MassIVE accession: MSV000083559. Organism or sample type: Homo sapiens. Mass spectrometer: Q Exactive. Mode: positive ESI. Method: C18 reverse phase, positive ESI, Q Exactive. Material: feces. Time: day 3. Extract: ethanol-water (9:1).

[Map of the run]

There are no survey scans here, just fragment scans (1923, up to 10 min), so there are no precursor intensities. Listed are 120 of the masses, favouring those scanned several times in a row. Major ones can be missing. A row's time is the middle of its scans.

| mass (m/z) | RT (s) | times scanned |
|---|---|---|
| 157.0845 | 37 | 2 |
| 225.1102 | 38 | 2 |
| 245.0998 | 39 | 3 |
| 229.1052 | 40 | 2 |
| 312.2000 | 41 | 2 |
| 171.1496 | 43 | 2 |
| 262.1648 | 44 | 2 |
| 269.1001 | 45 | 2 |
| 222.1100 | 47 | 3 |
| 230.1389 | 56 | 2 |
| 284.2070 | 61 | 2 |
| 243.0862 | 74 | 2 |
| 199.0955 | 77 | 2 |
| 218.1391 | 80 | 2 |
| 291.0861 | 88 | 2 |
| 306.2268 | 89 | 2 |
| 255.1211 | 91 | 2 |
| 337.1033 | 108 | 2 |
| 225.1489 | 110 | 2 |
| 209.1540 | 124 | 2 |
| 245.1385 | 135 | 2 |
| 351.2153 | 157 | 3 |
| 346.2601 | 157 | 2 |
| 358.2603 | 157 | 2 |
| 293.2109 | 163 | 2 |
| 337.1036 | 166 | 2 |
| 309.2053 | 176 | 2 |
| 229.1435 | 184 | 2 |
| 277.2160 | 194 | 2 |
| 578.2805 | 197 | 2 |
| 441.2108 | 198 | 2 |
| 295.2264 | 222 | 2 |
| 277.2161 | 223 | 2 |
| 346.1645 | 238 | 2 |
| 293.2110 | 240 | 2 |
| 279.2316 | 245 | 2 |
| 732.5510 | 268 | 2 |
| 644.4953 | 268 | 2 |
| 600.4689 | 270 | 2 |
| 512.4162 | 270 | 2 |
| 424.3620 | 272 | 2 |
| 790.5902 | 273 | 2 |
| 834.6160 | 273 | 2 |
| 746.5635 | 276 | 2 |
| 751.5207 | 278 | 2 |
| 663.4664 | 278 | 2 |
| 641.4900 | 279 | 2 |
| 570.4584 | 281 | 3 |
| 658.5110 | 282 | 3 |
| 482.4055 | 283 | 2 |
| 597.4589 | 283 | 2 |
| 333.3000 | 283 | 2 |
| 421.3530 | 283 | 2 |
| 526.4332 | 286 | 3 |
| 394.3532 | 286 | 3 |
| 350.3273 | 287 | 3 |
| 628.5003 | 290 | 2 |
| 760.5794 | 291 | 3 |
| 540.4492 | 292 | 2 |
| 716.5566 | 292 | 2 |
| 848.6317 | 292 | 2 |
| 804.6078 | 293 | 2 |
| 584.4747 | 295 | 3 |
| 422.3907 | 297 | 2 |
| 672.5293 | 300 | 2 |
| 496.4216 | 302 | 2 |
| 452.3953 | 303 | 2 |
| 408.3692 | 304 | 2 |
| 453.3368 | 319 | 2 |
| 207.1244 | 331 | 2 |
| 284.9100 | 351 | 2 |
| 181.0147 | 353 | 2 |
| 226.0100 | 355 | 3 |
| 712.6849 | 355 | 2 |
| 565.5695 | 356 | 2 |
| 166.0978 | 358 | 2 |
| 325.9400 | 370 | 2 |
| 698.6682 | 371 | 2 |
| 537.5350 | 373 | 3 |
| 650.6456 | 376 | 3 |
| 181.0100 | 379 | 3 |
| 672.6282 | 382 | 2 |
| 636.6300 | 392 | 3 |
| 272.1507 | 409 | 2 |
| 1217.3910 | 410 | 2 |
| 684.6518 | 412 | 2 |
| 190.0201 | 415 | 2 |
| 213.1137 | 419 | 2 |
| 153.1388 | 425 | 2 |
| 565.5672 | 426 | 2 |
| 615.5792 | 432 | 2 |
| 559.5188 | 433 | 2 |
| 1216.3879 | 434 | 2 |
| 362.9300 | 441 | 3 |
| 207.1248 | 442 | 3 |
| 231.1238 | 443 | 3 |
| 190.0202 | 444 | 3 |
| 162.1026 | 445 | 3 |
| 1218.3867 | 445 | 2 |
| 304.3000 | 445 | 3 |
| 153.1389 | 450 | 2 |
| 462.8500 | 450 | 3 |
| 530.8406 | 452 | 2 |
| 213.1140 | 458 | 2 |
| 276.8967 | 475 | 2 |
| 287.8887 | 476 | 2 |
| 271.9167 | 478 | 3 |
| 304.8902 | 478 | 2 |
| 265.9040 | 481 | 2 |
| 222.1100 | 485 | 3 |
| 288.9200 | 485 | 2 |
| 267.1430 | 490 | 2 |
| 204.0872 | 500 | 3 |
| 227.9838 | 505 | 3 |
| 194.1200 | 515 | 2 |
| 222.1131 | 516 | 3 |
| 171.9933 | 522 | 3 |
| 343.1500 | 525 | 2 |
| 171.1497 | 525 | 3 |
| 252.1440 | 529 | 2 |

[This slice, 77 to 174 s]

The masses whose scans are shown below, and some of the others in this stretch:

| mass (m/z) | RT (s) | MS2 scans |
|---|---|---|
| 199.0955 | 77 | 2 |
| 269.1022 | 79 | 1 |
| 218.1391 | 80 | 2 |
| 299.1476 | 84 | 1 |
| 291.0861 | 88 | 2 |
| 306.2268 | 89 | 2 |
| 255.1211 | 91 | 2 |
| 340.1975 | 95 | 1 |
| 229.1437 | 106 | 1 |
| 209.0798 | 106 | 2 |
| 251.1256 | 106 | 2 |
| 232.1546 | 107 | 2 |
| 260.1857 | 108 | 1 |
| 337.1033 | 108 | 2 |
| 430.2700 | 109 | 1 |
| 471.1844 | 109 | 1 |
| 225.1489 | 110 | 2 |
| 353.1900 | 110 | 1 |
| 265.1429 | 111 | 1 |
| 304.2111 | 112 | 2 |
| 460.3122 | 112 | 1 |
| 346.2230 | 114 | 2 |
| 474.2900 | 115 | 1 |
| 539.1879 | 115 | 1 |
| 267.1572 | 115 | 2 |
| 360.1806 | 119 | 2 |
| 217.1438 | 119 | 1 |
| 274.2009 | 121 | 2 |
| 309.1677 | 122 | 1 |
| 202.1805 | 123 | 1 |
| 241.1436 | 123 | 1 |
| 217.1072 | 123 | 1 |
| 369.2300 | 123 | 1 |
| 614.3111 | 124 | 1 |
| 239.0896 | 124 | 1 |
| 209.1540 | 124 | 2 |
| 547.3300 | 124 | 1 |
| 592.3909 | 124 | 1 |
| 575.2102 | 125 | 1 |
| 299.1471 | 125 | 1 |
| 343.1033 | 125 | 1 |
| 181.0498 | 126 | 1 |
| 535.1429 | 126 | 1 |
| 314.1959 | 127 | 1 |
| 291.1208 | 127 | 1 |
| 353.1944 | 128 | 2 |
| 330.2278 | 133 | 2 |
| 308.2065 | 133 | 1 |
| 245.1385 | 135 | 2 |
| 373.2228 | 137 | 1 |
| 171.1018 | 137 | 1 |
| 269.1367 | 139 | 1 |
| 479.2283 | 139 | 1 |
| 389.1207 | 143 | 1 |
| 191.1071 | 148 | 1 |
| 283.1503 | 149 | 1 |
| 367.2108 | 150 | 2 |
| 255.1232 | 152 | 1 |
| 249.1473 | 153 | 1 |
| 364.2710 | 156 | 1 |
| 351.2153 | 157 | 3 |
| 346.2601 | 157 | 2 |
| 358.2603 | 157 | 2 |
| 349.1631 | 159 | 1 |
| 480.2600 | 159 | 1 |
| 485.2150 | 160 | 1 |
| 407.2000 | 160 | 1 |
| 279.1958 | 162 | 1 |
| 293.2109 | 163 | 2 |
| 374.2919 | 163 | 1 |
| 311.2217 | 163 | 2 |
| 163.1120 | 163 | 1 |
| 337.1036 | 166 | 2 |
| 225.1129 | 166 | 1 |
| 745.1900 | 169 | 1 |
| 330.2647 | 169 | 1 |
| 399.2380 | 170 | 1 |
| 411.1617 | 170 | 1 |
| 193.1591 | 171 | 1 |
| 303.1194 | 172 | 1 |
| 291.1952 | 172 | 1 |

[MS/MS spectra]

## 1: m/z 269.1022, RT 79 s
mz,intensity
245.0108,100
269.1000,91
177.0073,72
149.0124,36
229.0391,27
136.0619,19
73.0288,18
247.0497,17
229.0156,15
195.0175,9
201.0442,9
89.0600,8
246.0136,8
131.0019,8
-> Reads as calcium adduct ion (CaC11H21N2OS+).

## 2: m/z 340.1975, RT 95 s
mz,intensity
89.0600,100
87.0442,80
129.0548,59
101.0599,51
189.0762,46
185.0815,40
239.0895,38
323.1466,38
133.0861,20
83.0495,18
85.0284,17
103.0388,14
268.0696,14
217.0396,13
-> Best ion formula, uncertain: C14H30NO8+. A better scan would help confirm this.
Peaks: 83.0495 C5H7O+; 85.0284 C4H5O2+; 87.0442 C4H7O2+; 89.0600 C4H9O2+; 101.0599 C5H9O2+; 103.0388 C4H7O3+; 129.0548 C6H9O3+; 133.0861 C6H13O3+; 185.0815 C9H13O4+

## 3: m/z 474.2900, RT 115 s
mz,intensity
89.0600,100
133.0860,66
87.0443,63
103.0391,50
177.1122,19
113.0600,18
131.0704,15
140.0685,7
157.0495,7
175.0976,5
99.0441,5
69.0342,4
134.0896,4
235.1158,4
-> Ion C20H44NO11+, likely [M+NH4]+ of C20H40O11; structure open.
Structure candidates for C20H40O11 [M+NH4]+, most likely first: O=C(O)CCCOCCOCCOCCOCCOCCOCCOCCOCCO (in silico) (0.07); COC(=O)CCOCCOCCOCCOCCOCCOCCOCCOCCO (0.06); something else (0.87)
Peaks: 69.0342 C4H5O+; 87.0443 C4H7O2+; 89.0600 C4H9O2+; 99.0441 C5H7O2+; 103.0391 C4H7O3+; 113.0600 C6H9O2+; 131.0704 C6H11O3+; 133.0860 C6H13O3+; 157.0495 C7H9O4+; 175.0976 C8H15O4+; 177.1122 C8H17O4+

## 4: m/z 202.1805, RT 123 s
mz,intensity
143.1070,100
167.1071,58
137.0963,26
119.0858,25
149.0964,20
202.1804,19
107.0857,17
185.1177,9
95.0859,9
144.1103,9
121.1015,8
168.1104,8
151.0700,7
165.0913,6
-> Tentatively Hexanoylcholine, CCCCCC(=O)OCC[N+](C)(C)C (C11H24NO2, [M]+).

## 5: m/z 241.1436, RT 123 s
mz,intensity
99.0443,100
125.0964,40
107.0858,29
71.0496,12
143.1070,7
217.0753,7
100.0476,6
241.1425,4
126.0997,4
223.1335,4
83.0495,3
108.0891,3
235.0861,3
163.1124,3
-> Ion C13H21O4+, likely [M+H]+ of C13H20O4; structure open.
Structure candidates for C13H20O4 [M+H]+, most likely first: 6,6-dimethylundecane-2,5,7,10-tetrone, CC(=O)CCC(=O)C(C)(C)C(=O)CCC(C)=O (in silico) (0.13); tridecane-2,5,9,12-tetrone, CC(=O)CCC(=O)CCCC(=O)CCC(C)=O (0.08); CC12CCC3(OO1)C(C)(C)CCC(=O)C3(C)O2 (0.03); something else (0.76)
Peaks: 71.0496 C4H7O+; 99.0443 C5H7O2+; 107.0858 C8H11+; 125.0964 C8H13O+; 143.1070 C8H15O2+; 241.1425 C13H21O4+ (precursor)

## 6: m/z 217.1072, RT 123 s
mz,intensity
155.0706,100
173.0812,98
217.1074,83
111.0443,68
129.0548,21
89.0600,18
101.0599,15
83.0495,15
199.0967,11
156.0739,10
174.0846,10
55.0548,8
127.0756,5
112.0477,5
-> Tentatively Lactone G (AA-DEG), O=C1CCCCC(=O)OCCOCCO1 (C10H16O5, [M+H]+).
Structure candidates for C10H16O5 [M+H]+, most likely first: Lactone G (AA-DEG), O=C1CCCCC(=O)OCCOCCO1 (0.62); something else (0.38)
Peaks: 55.0548 C4H7+; 83.0495 C5H7O+; 89.0600 C4H9O2+; 101.0599 C5H9O2+; 111.0443 C6H7O2+; 127.0756 C7H11O2+; 129.0548 C6H9O3+; 155.0706 C8H11O3+; 173.0812 C8H13O4+; 199.0967 C10H15O4+; 217.1074 C10H17O5+ (precursor)

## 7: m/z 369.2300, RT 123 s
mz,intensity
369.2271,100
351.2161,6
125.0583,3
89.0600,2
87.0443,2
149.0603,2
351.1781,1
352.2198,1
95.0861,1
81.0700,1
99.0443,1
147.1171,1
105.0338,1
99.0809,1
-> Ion C20H33O6+, likely [M+H]+ of C20H32O6; structure open. A better scan would help confirm this.
Peaks: 81.0700 C6H9+; 87.0443 C4H7O2+; 89.0600 C4H9O2+; 95.0861 C7H11+; 99.0443 C5H7O2+; 99.0809 C6H11O+; 105.0338 C7H5O+; 147.1171 C11H15+; 149.0603 C9H9O2+; 351.2161 C20H31O5+; 369.2271 C20H33O6+ (precursor)

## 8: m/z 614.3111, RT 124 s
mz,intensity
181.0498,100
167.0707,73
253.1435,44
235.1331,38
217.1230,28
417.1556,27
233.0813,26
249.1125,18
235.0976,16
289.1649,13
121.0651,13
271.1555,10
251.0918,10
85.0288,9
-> Candidate ion formulas, none certain: C37H44NO7+, score 0.21. By mass alone: 85.0288 C4H5O2+.

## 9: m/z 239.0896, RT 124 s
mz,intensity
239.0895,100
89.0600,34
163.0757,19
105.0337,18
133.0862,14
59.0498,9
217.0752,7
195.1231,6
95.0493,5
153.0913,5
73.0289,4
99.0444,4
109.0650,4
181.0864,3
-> Tentatively Lactone G (AA-DEG), O=C1CCCCC(=O)OCCOCCO1 (C10H16O5, [M+Na]+). Another ion of the same compound would help confirm this.
Peaks: 59.0498 C3H7O+; 73.0289 C3H5O2+; 89.0600 C4H9O2+; 95.0493 C6H7O+; 99.0444 C5H7O2+; 105.0337 C7H5O+; 109.0650 C7H9O+; 133.0862 C6H13O3+; 153.0913 C9H13O2+; 163.0757 C10H11O2+; 181.0864 C10H13O3+; 239.0895 C10H16NaO5+ (precursor)

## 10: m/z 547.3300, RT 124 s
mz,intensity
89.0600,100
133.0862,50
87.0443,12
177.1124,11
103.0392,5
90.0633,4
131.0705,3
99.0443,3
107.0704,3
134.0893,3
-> [M+H]+ of C24H50O13, probably dodecaethylene glycol, OCCOCCOCCOCCOCCOCCOCCOCCOCCOCCOCCOCCO.
Structure candidates for C24H50O13 [M+H]+, most likely first: dodecaethylene glycol, OCCOCCOCCOCCOCCOCCOCCOCCOCCOCCOCCOCCO (0.84); something else (0.16)
Peaks: 87.0443 C4H7O2+; 89.0600 C4H9O2+; 103.0392 C4H7O3+; 133.0862 C6H13O3+; 177.1124 C8H17O4+

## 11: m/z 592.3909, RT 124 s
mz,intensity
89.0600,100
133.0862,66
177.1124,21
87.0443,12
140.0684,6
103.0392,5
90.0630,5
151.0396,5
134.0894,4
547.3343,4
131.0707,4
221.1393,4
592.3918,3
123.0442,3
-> Ion C26H58NO13+, likely [M+NH4]+ of C26H54O13; structure open. Likely class: Organooxygen compounds.
Structure candidates for C26H54O13 [M+NH4]+, most likely first: CCOCCOCCOCCOCCOCCOCCOCCOCCOCCOCCOCCOCCO (0.43); OCCOCCOCCOCCOCCOCCCCOCCOCCOCCOCCOCCOCCO (0.05); something else (0.52)
Peaks: 87.0443 C4H7O2+; 89.0600 C4H9O2+; 103.0392 C4H7O3+; 133.0862 C6H13O3+; 151.0396 C8H7O3+; 177.1124 C8H17O4+; 547.3343 C24H51O13+; 592.3918 C26H58NO13+ (precursor)

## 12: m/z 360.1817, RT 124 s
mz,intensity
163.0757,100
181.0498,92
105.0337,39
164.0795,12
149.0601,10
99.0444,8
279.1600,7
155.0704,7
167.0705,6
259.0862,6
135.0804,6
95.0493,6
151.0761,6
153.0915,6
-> Ion C20H26NO5+, likely [M+NH4]+ of C20H22O5; structure open.
Structure candidates for C20H22O5 [M+NH4]+, most likely first: Di(propylene glycol) dibenzoate, CC(COCC(C)OC(=O)c1ccccc1)OC(=O)c1ccccc1 (0.09); 2-(2-benzoyloxypropoxy)propyl benzoate, CC(COC(=O)c1ccccc1)OCC(C)OC(=O)c1ccccc1 (0.04); 3-(3-benzoyloxypropoxy)propyl benzoate, O=C(OCCCOCCCOC(=O)c1ccccc1)c1ccccc1 (0.04); something else (0.83)
Peaks: 95.0493 C6H7O+; 99.0444 C5H7O2+; 105.0337 C7H5O+; 135.0804 C9H11O+; 149.0601 C9H9O2+; 151.0761 C9H11O2+; 153.0915 C9H13O2+; 155.0704 C8H11O3+; 163.0757 C10H11O2+; 167.0705 C9H11O3+; 181.0498 C9H9O4+; 279.1600 C16H23O4+

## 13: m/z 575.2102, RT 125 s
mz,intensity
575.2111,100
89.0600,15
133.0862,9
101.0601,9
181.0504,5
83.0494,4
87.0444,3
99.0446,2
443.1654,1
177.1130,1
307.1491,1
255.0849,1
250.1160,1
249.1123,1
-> [M+Na]+ of C27H36O12; a weak lead is Lyoniside, COc1cc(C2c3c(cc(OC)c(O)c3OC)CC(CO)C2COC2OCC(O)C(O)C2O)cc(OC)c1O or something close to it.
Structure candidates for C27H36O12 [M+Na]+, most likely first: Lyoniside, COc1cc(C2c3c(cc(OC)c(O)c3OC)CC(CO)C2COC2OCC(O)C(O)C2O)cc(OC)c1O (0.18); something else (0.82)
Peaks: 83.0494 C5H7O+; 87.0444 C4H7O2+; 89.0600 C4H9O2+; 99.0446 C5H7O2+; 101.0601 C5H9O2+; 133.0862 C6H13O3+; 177.1130 C8H17O4+; 181.0504 C9H9O4+; 249.1123 C14H17O4+; 255.0849 C10H16NaO6+; 307.1491 C24H19+; 575.2111 C27H36NaO12+ (precursor)

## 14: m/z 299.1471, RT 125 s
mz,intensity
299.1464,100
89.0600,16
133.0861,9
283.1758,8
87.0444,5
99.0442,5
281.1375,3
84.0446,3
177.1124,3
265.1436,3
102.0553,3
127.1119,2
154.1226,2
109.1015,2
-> Precursor loses H2O to 281.1375. By mass alone: 109.1015 C8H13+, 102.0553 C4H8NO2+, 89.0600 C4H9O2+, 87.0444 C4H7O2+, 84.0446 C4H6NO+.

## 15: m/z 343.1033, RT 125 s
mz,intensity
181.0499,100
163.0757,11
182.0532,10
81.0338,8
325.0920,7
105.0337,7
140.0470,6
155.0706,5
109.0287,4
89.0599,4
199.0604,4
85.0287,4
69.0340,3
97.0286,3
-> [M+H-H2O]+ of C15H20O10; a weak lead is COc1cc(C(=O)OCC2OC(O)C(O)C(O)C2O)cc(OC)c1O or something close to it.
Peaks: 81.0338 C5H5O+; 85.0287 C4H5O2+; 89.0599 C4H9O2+; 105.0337 C7H5O+; 109.0287 C6H5O2+; 155.0706 C8H11O3+; 163.0757 C10H11O2+; 181.0499 C9H9O4+; 199.0604 C9H11O5+; 325.0920 C15H17O8+

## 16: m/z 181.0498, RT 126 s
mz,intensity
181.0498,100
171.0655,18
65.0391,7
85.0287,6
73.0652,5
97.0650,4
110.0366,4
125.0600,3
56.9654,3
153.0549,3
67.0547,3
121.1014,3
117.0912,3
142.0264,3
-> The ion is C9H9O4+. Possibly formed in the source.
Peaks: 65.0391 C5H5+; 67.0547 C5H7+; 85.0287 C4H5O2+; 97.0650 C6H9O+; 110.0366 C6H6O2+•; 125.0600 C7H9O2+; 142.0264 C6H6O4+•; 153.0549 C8H9O3+; 181.0498 C9H9O4+ (precursor)

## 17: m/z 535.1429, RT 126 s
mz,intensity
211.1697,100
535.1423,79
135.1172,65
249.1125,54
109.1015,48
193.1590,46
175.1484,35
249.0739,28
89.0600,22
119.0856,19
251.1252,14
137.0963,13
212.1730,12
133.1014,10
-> Ion C23H28NaO13+, likely [M+Na]+ of C23H28O13; structure open. A better scan would help confirm this.
Structure candidates for C23H28O13 [M+Na]+, most likely first: COc1cc(OC2OC(COC(=O)c3cc(OC)c(O)c(OC)c3)C(O)C(O)C2O)cc(OC)c1O (in silico) (0.12); COc1cc(C(=O)OCC2OC(Oc3c(OC)cc(O)cc3OC)C(O)C(O)C2O)cc(OC)c1O (0.03); COc1cc(C(=O)OCC2OC(Oc3cc(O)c(OC)c(OC)c3)C(O)C(O)C2O)cc(OC)c1O (0.03); something else (0.82)
Peaks: 89.0600 C4H9O2+; 109.1015 C8H13+; 119.0856 C9H11+; 133.1014 C10H13+; 135.1172 C10H15+; 137.0963 C9H13O+; 175.1484 C13H19+; 193.1590 C13H21O+; 211.1697 C13H23O2+; 249.0739 C11H14NaO5+; 249.1125 C14H17O4+; 251.1252 C12H20NaO4+; 535.1423 C23H28NaO13+ (precursor)

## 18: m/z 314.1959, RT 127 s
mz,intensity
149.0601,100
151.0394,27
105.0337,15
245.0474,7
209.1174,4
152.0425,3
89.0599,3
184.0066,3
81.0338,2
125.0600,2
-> Best ion formula, uncertain: C16H28NO5+.
Structure candidates for C16H24O5 [M+NH4]+, most likely first: 2-[2-(2-propan-2-yloxyethoxy)ethoxy]ethyl benzoate, CC(C)OCCOCCOCCOC(=O)c1ccccc1 (0.08); 2-[2-(2-propoxyethoxy)ethoxy]ethyl benzoate, CCCOCCOCCOCCOC(=O)c1ccccc1 (in silico) (0.03); something else (0.89)
Peaks: 105.0337 C7H5O+; 149.0601 C9H9O2+; 151.0394 C8H7O3+

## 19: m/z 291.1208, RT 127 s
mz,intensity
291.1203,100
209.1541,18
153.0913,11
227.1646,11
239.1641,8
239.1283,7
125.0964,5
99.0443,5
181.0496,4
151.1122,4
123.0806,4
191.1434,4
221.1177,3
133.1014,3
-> Ion C14H20NaO5+, likely [M+Na]+ of C14H20O5; structure open.
Peaks: 99.0443 C5H7O2+; 123.0806 C8H11O+; 125.0964 C8H13O+; 133.1014 C10H13+; 151.1122 C10H15O+; 153.0913 C9H13O2+; 181.0496 C9H9O4+; 221.1177 C13H17O3+; 239.1283 C13H19O4+; 291.1203 C14H20NaO5+ (precursor)

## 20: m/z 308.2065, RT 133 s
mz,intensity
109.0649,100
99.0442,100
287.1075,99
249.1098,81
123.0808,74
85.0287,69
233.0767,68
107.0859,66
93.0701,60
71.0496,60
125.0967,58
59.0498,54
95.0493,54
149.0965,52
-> Ion C14H30NO6+, likely [M+NH4]+ of C14H26O6; structure open. A better scan would help confirm this.
Peaks: 59.0498 C3H7O+; 71.0496 C4H7O+; 85.0287 C4H5O2+; 93.0701 C7H9+; 95.0493 C6H7O+; 99.0442 C5H7O2+; 107.0859 C8H11+; 109.0649 C7H9O+; 123.0808 C8H11O+; 125.0967 C8H13O+; 149.0965 C10H13O+

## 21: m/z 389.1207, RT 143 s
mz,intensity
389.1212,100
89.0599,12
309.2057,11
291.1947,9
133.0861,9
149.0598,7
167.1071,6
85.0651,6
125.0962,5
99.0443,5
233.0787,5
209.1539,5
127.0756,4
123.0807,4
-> By mass alone: 89.0599 C4H9O2+.

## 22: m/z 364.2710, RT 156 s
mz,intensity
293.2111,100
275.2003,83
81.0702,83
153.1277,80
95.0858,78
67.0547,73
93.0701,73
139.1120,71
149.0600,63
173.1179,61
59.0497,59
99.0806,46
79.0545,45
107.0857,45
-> A weak lead: FA 18:1;O4, C18H34O6, [M+NH4]+.
Peaks: 59.0497 C3H7O+; 67.0547 C5H7+; 79.0545 C6H7+; 81.0702 C6H9+; 93.0701 C7H9+; 95.0858 C7H11+; 99.0806 C6H11O+; 107.0857 C8H11+; 139.1120 C9H15O+; 149.0600 C9H9O2+; 153.1277 C10H17O+; 173.1179 C9H17O3+; 275.2003 C18H27O2+; 293.2111 C18H29O3+

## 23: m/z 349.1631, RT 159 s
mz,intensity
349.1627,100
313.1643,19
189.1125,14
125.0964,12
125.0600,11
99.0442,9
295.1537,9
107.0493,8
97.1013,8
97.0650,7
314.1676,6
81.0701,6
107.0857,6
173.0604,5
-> Ion C17H26NaO6+, likely [M+Na]+ of C17H26O6; structure open.
Peaks: 81.0701 C6H9+; 97.0650 C6H9O+; 97.1013 C7H13+; 99.0442 C5H7O2+; 107.0493 C7H7O+; 107.0857 C8H11+; 125.0600 C7H9O2+; 125.0964 C8H13O+; 173.0604 C11H9O2+; 189.1125 C9H17O4+; 349.1627 C17H26NaO6+ (precursor)

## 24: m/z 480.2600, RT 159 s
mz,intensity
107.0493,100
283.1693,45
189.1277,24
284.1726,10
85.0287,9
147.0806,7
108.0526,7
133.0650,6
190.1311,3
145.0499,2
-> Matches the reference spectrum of 2-[1,7-bis(4-hydroxyphenyl)heptan-3-yloxy]-6-(hydroxymethyl)oxane-3,4,5-triol. Formula C25H34O8, ion [M+NH4]+, structure OC1C(OC(CCCCc2ccc(O)cc2)CCc2ccc(O)cc2)OC(CO)C(O)C1O. Isomers are not excluded.
Peaks: 85.0287 C4H5O2+; 107.0493 C7H7O+; 133.0650 C9H9O+; 145.0499 C6H9O4+; 147.0806 C10H11O+; 189.1277 C13H17O+; 283.1693 C19H23O2+

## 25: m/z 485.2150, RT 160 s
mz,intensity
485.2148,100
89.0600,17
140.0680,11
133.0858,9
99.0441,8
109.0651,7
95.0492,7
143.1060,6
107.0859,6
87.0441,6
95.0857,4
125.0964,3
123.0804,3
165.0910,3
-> Comes out with scan 24, and the two masses fit one molecule, C25H34O8, as [M+NH4]+ there and [M+Na]+ here. That would make the ion C25H34NaO8+.
Peaks: 87.0441 C4H7O2+; 89.0600 C4H9O2+; 95.0492 C6H7O+; 95.0857 C7H11+; 99.0441 C5H7O2+; 107.0859 C8H11+; 109.0651 C7H9O+; 123.0804 C8H11O+; 125.0964 C8H13O+; 133.0858 C6H13O3+; 143.1060 C8H15O2+; 165.0910 C10H13O2+; 485.2148 C25H34NaO8+ (precursor)

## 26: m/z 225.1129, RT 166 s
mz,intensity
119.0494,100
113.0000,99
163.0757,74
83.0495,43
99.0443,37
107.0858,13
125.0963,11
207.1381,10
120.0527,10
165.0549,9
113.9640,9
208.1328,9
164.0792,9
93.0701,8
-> [M+H]+ of C12H16O4; a weak lead is 2-(2-hydroxyethoxy)ethyl 4-methylbenzoate, Cc1ccc(C(=O)OCCOCCO)cc1 or something close to it.
Structure candidates for C12H16O4 [M+H]+, most likely first: 2-(2-hydroxyethoxy)ethyl 4-methylbenzoate, Cc1ccc(C(=O)OCCOCCO)cc1 (0.27); something else (0.73)
Peaks: 83.0495 C5H7O+; 93.0701 C7H9+; 99.0443 C5H7O2+; 107.0858 C8H11+; 119.0494 C8H7O+; 125.0963 C8H13O+; 163.0757 C10H11O2+; 165.0549 C9H9O3+

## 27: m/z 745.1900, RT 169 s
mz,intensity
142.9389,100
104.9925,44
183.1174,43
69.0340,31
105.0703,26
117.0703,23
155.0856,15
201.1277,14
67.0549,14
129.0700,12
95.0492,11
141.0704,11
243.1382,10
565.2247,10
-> By mass alone: 155.0856 C12H11+, 141.0704 C11H9+, 129.0700 C10H9+, 117.0703 C9H9+, 105.0703 C8H9+, 69.0340 C4H5O+, 67.0549 C5H7+.

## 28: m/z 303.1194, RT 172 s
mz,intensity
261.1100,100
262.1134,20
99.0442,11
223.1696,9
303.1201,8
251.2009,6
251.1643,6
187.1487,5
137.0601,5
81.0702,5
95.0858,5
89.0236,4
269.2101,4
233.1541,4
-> Best ion formula, uncertain: C15H20NaO5+.
Peaks: 81.0702 C6H9+; 89.0236 C3H5O3+; 95.0858 C7H11+; 99.0442 C5H7O2+; 137.0601 C8H9O2+; 261.1100 C13H18NaO4+; 303.1201 C15H20NaO5+ (precursor)

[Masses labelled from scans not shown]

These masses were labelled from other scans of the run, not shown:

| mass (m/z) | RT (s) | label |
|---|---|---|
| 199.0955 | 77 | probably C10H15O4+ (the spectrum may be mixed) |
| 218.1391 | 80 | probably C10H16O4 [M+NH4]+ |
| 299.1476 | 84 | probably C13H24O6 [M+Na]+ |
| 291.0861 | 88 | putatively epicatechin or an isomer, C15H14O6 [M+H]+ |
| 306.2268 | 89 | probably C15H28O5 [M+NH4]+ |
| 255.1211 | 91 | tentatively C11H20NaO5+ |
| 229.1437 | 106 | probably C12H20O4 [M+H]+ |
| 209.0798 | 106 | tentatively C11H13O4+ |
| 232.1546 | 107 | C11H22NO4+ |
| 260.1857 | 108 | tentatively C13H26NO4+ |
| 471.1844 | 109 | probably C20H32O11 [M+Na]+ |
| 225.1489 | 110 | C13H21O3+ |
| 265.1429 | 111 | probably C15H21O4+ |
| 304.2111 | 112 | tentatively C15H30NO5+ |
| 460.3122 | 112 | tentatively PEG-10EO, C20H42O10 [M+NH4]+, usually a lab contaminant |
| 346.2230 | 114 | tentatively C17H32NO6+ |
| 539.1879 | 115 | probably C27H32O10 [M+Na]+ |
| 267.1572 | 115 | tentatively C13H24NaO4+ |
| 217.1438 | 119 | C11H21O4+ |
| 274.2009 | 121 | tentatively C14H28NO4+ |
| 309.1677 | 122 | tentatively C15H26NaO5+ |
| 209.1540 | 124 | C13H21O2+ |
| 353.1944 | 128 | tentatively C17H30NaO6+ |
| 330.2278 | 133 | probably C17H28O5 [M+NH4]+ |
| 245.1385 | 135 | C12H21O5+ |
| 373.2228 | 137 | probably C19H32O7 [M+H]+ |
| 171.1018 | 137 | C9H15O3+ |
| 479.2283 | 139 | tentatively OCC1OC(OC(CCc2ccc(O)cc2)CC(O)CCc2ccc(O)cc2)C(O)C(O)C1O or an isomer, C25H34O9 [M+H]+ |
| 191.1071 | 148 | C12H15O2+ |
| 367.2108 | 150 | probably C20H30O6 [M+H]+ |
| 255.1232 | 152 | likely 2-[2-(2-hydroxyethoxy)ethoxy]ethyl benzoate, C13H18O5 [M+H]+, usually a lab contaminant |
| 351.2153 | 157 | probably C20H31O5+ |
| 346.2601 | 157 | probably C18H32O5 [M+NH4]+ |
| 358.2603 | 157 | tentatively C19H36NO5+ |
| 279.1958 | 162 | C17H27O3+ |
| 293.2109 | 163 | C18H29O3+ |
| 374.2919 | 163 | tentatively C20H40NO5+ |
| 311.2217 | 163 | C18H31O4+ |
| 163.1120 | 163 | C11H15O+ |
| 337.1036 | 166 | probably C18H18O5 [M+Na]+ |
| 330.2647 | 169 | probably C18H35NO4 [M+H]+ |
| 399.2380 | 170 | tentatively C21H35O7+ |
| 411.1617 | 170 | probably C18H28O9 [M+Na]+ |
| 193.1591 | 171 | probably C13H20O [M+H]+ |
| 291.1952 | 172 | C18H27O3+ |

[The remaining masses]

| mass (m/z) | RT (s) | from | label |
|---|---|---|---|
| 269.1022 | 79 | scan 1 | probably a calcium adduct ion |
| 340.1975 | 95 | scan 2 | tentatively C14H30NO8+ |
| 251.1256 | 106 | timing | probably [M+Na]+ of the molecule that gives 229.1437 (C12H20O4) |
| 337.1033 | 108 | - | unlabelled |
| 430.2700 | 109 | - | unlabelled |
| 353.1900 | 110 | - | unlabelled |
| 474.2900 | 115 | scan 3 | probably C20H40O11 [M+NH4]+ |
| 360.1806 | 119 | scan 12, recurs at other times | probably C20H22O5 [M+NH4]+ (perhaps background, or a peak's tail) |
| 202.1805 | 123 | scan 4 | tentatively Hexanoylcholine, C11H24NO2 [M]+ |
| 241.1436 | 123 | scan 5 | probably C13H20O4 [M+H]+ |
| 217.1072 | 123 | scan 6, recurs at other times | tentatively Lactone G (AA-DEG), C10H16O5 [M+H]+, usually a lab contaminant (perhaps background, or a peak's tail) |
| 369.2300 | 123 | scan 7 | probably C20H32O6 [M+H]+ |
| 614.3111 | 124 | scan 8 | unlabelled |
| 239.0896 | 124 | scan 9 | tentatively Lactone G (AA-DEG), C10H16O5 [M+Na]+, usually a lab contaminant |
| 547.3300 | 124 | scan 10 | likely dodecaethylene glycol, C24H50O13 [M+H]+, usually a lab contaminant |
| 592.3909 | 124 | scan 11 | probably C26H54O13 [M+NH4]+, in a PEG-type series, so probably a contaminant |
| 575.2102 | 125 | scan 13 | tentatively Lyoniside or an isomer, C27H36O12 [M+Na]+ |
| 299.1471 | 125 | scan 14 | unlabelled |
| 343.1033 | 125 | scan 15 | tentatively COc1cc(C(=O)OCC2OC(O)C(O)C(O)C2O)cc(OC)c1O or an isomer, C15H20O10 [M+H-H2O]+ |
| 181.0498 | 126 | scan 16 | C9H9O4+ |
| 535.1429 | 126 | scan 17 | probably C23H28O13 [M+Na]+ |
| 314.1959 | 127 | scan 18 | tentatively C16H28NO5+ |
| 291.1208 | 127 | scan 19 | probably C14H20O5 [M+Na]+ |
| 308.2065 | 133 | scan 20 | probably C14H26O6 [M+NH4]+ |
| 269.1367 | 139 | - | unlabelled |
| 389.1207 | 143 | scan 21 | unlabelled |
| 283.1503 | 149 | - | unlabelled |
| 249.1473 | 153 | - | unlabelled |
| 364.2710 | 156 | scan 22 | tentatively FA 18:1;O4, C18H34O6 [M+NH4]+ |
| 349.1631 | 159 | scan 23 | probably C17H26O6 [M+Na]+ |
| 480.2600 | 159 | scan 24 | putatively 2-[1,7-bis(4-hydroxyphenyl)heptan-3-yloxy]-6-(hydroxymethyl)oxane-3,4,5-triol or an isomer, C25H34O8 [M+NH4]+ |
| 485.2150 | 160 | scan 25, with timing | probably [M+Na]+ of the molecule that gives 480.2600 (C25H34O8) |
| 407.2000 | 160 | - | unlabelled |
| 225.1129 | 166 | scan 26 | tentatively 2-(2-hydroxyethoxy)ethyl 4-methylbenzoate or an isomer, C12H16O4 [M+H]+ |
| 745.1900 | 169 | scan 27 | unlabelled |
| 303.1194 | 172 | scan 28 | tentatively C15H20NaO5+ |

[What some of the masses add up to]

- At 106 s, 2 masses probably come from one molecule, C12H20O4: 229.1437 [M+H]+ and 251.1256 [M+Na]+.
- At 159 s, 2 masses probably come from one molecule, putatively 2-[1,7-bis(4-hydroxyphenyl)heptan-3-yloxy]-6-(hydroxymethyl)oxane-3,4,5-triol or an isomer (C25H34O8): 480.2600 [M+NH4]+ and 485.2150 [M+Na]+.